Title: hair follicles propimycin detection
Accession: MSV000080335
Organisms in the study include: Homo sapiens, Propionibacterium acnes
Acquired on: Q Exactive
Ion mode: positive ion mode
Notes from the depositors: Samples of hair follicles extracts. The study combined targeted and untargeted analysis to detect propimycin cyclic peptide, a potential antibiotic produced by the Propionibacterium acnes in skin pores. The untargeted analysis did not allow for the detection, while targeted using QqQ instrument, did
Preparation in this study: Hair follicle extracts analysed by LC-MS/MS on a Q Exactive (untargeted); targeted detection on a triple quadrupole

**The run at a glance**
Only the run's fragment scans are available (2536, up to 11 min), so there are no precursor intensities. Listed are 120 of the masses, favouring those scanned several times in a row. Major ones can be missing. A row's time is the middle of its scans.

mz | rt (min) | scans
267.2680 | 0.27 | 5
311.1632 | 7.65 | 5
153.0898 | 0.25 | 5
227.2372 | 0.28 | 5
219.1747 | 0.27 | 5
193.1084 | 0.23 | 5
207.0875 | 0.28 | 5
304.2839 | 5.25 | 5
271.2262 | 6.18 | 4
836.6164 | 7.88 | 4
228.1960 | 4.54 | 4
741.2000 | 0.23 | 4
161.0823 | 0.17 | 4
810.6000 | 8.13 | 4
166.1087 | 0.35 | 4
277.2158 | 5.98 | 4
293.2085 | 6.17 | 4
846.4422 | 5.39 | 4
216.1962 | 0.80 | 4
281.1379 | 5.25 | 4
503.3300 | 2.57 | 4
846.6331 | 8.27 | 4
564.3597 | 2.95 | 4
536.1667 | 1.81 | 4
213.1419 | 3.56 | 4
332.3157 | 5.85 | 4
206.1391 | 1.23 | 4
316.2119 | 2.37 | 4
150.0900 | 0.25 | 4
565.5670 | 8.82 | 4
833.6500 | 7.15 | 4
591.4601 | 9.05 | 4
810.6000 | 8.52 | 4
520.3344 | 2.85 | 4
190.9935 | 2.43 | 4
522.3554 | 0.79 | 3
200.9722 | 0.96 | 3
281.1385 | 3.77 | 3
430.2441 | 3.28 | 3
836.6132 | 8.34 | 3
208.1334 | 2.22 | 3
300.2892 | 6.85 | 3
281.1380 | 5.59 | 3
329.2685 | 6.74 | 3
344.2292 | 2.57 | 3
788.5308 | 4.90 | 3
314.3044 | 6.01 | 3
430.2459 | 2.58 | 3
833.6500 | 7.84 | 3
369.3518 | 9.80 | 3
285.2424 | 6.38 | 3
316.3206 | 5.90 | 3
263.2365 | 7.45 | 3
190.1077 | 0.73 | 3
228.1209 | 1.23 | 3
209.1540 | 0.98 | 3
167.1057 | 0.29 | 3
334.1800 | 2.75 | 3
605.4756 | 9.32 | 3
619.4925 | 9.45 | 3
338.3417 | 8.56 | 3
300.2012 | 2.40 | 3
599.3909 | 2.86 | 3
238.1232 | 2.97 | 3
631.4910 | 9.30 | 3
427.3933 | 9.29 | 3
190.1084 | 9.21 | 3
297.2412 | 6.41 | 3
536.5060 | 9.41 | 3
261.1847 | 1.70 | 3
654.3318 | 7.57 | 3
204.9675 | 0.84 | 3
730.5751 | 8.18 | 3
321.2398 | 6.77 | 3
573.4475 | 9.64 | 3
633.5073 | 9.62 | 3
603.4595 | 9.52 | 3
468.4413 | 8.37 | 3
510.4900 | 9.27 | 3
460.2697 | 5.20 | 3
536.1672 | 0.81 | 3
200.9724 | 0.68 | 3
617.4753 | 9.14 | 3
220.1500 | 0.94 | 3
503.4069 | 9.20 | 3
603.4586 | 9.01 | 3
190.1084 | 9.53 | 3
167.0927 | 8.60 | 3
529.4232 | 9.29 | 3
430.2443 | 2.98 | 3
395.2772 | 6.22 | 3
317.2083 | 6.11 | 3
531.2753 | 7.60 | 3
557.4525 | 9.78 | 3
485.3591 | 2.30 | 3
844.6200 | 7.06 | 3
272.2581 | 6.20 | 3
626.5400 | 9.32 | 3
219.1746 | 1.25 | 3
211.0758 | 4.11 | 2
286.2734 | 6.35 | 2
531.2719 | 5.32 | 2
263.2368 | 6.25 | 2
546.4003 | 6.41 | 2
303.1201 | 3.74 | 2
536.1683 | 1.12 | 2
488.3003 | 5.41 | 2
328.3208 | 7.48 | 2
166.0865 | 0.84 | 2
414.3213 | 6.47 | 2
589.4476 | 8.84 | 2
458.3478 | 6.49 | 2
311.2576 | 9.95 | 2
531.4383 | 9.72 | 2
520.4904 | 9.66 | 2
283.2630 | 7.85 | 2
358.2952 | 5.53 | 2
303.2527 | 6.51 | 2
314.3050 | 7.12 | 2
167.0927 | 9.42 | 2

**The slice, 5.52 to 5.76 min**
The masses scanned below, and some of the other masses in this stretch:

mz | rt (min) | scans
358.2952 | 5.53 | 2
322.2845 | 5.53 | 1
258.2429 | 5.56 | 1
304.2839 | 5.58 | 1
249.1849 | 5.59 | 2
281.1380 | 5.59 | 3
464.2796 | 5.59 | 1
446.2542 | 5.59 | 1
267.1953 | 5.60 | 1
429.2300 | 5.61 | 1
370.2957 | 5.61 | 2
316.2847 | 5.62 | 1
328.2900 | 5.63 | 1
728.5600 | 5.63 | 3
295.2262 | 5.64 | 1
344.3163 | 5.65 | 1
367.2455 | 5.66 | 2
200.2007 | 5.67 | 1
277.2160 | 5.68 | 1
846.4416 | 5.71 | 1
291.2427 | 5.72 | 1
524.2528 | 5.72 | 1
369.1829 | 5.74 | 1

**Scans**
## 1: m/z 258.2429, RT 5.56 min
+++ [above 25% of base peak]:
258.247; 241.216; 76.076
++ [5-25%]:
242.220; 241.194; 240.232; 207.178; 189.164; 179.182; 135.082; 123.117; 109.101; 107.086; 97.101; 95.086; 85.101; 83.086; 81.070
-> Losses from the precursor: NH3 to 241.216, H2O to 240.232. Assigned product ions: 241.216 C15H29O2+, 240.232 C15H30NO+, 109.101 C8H13+, 76.076 C3H10NO+. [M+H]+ of C15H31NO2; a weak lead is NAE 13:0, CCCCCCCCCCCCC(=O)NCCO or something close to it. (p = 0.51).
Possible structures for C15H31NO2 [M+H]+ (probability):
- NAE 13:0, CCCCCCCCCCCCC(=O)NCCO (0.28)
- N-(3-hydroxypropyl)dodecanamide, CCCCCCCCCCCC(=O)NCCCO (0.06)
- something else (0.66)

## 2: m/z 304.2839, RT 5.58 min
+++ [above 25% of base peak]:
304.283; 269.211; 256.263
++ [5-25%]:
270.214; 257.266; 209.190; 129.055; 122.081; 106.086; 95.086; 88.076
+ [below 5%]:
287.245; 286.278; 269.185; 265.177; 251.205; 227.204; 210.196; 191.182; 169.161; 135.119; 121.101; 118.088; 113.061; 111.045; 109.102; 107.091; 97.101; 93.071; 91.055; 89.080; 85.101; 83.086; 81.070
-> The ion is C17H38NO3+. This scan alone may not settle the call. (p = 0.92).
Possible structures for C17H37NO3 [M+H]+ (probability):
- N,N-bis(2-hydroxyethyl)tridecan-1-amine oxide, CCCCCCCCCCCCC[N+]([O-])(CCO)CCO (0.12)
- something else (0.88)

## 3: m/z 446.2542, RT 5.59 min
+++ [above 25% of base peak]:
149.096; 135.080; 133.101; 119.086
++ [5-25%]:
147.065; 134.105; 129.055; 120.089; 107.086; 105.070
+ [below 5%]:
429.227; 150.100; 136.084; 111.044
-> Assigned product ions: 149.096 C10H13O+, 135.080 C9H11O+, 133.101 C10H13+, 129.055 C6H9O3+, 119.086 C9H11+, 107.086 C8H11+. Likely formula C25H32O6 ([M+NH4]+, ion C25H36NO6+). (p = 0.81).
Possible structures for C25H32O6 [M+NH4]+ (probability):
- Cc1ccc(C2OC3COC(c4ccc(C(C)C)cc4)OC3C(C(O)CO)O2)cc1C (0.12)
- Cc1ccc(C2OCC3OC(c4ccc(C(C)C)cc4)OC(C(O)CO)C3O2)cc1C (0.04)
- something else (0.84)

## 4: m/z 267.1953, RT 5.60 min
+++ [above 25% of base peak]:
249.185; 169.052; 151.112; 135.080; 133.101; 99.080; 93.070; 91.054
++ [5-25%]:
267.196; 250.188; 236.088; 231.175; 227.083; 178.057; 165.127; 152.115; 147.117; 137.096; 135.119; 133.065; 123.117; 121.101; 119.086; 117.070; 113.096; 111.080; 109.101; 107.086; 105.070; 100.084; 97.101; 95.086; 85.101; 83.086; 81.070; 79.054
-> Peaks explained: 249.185 C16H25O2+, 151.112 C10H15O+, 135.080 C9H11O+, 133.101 C10H13+, 99.080 C6H11O+, 93.070 C7H9+. The ion is C16H27O3+. (p = 1.00)

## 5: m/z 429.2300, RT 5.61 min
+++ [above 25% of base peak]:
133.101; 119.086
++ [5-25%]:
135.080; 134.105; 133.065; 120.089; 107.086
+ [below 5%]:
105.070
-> Comes out with scan 3, and the two masses fit one molecule, C25H32O6, as [M+NH4]+ there and [M+H]+ here. The ion is then C25H33O6+.

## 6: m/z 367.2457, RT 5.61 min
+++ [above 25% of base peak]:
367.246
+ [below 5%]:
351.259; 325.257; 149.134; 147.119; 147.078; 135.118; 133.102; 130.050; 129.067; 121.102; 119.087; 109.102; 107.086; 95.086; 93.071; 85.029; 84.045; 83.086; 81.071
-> Ion formula probably C19H36NaO5+. This scan alone may not settle the call. (p = 0.75)

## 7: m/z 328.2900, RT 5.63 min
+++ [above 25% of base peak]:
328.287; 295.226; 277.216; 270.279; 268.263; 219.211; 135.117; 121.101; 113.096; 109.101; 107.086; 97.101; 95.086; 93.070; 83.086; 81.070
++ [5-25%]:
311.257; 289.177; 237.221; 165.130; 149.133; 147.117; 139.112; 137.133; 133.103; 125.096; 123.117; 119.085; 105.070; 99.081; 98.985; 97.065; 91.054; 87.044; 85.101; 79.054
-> Fragments with one fitting formula: 109.101 C8H13+, 107.086 C8H11+, 95.086 C7H11+, 83.086 C6H11+, 81.070 C6H9+.

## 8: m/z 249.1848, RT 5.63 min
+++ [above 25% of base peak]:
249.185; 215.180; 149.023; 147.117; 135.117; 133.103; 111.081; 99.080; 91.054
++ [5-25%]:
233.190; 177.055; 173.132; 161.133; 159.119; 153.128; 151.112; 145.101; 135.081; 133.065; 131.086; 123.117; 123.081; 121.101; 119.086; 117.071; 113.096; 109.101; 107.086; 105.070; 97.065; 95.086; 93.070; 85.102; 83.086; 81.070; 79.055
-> The ion is C16H25O2+. (p = 1.00)

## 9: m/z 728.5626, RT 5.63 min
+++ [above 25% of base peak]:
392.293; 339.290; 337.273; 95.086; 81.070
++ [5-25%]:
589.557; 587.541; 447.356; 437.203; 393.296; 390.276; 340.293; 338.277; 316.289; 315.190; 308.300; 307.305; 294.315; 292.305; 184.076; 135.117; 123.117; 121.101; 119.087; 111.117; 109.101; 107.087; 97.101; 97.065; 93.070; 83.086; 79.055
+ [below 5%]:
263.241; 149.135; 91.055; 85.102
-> Ion formula probably C41H79NO7P+. This scan alone may not settle the call. (p = 0.83)

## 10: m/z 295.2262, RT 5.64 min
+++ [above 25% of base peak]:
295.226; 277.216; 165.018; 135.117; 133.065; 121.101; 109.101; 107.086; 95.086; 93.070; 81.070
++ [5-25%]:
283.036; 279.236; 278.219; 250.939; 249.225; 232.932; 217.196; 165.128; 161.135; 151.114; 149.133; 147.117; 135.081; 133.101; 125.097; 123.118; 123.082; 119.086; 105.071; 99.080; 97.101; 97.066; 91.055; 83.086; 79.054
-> Assigned product ions: 277.216 C18H29O2+, 133.065 C9H9O+, 95.086 C7H11+, 81.070 C6H9+. The ion is C18H31O3+. (p = 1.00)

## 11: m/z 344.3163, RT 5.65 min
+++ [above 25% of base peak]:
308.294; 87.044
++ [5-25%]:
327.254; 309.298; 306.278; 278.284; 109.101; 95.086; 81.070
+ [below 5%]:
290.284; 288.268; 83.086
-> Likely formula C20H41NO3 ([M+H]+, ion C20H42NO3+). (p = 0.97)

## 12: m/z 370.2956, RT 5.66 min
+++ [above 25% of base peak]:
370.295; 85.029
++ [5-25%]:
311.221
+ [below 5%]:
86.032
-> acylcarnitine; CAR 14:1; C21H39NO4; [M+H]+.

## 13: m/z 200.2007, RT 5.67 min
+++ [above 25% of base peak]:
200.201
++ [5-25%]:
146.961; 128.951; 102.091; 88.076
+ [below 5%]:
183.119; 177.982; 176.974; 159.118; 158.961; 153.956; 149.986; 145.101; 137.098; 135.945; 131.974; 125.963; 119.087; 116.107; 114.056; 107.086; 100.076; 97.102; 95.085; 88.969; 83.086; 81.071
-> Fragment formulas: 102.091 C5H12NO+, 88.076 C4H10NO+. Likely formula C12H25NO ([M+H]+, ion C12H26NO+).

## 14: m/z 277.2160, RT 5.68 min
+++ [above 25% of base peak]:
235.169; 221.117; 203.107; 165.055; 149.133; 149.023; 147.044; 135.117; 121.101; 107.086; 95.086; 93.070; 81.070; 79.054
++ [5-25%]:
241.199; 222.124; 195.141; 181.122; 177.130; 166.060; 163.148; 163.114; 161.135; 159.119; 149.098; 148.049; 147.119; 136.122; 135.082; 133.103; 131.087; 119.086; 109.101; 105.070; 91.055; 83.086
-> Losses from the precursor: C3H6 to 235.169. Fragments with one fitting formula: 149.133 C11H17+, 135.117 C10H15+, 107.086 C8H11+, 93.070 C7H9+, 81.070 C6H9+.

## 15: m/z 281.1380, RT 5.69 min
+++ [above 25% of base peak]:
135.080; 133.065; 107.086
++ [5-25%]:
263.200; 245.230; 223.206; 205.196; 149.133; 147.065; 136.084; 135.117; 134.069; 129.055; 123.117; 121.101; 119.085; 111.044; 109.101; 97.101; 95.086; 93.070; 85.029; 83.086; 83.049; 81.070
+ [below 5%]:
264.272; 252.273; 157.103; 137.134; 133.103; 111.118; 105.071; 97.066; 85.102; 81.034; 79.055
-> Losses from the precursor: C6H10O4 to 135.080, C6H10O5 to 119.085. Ion formula probably C15H21O5+. (p = 0.73)

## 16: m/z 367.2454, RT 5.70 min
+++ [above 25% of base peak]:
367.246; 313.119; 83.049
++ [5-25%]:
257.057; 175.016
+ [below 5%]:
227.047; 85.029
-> Likely formula C19H36O5 ([M+Na]+, ion C19H36NaO5+).

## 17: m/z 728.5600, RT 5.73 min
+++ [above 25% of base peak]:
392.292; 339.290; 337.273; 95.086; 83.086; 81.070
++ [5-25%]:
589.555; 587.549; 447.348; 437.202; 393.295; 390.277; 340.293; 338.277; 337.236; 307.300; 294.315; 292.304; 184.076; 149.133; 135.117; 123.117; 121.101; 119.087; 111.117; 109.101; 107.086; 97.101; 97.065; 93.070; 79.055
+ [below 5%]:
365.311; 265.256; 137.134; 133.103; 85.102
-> Peaks explained: 339.290 C21H39O3+, 337.273 C21H37O3+, 95.086 C7H11+. Likely formula C41H78NO7P ([M+H]+, ion C41H79NO7P+). (p = 0.95) Likely class: Glycerophospholipids.

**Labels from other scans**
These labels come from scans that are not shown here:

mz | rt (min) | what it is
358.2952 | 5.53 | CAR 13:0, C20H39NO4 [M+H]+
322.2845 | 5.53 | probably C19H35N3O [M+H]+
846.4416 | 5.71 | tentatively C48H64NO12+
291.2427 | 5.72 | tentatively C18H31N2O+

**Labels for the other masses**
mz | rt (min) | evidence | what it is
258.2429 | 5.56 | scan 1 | tentatively NAE 13:0 or an isomer, C15H31NO2 [M+H]+
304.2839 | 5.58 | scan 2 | probably C17H38NO3+
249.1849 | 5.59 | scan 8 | C16H25O2+
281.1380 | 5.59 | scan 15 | tentatively C15H21O5+
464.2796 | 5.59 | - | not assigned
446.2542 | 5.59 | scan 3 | probably C25H32O6 [M+NH4]+
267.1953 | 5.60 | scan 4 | C16H27O3+
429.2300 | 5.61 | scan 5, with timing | probably [M+H]+ of the molecule that gives 446.2542 (C25H32O6)
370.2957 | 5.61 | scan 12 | CAR 14:1, C21H39NO4 [M+H]+
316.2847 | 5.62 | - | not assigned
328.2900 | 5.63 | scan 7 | not assigned
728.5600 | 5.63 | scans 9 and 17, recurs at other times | probably C41H78NO7P [M+H]+ (perhaps background, or a peak's tail)
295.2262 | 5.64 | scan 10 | C18H31O3+
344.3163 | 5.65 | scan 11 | probably C20H41NO3 [M+H]+
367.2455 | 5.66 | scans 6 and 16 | probably C19H36O5 [M+Na]+
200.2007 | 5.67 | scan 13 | probably C12H25NO [M+H]+
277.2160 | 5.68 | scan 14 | not assigned
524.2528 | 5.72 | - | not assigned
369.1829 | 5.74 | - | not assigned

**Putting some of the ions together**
- At 5.59 min, 2 masses probably come from one molecule, C25H32O6: 446.2542 [M+NH4]+ and 429.2300 [M+H]+.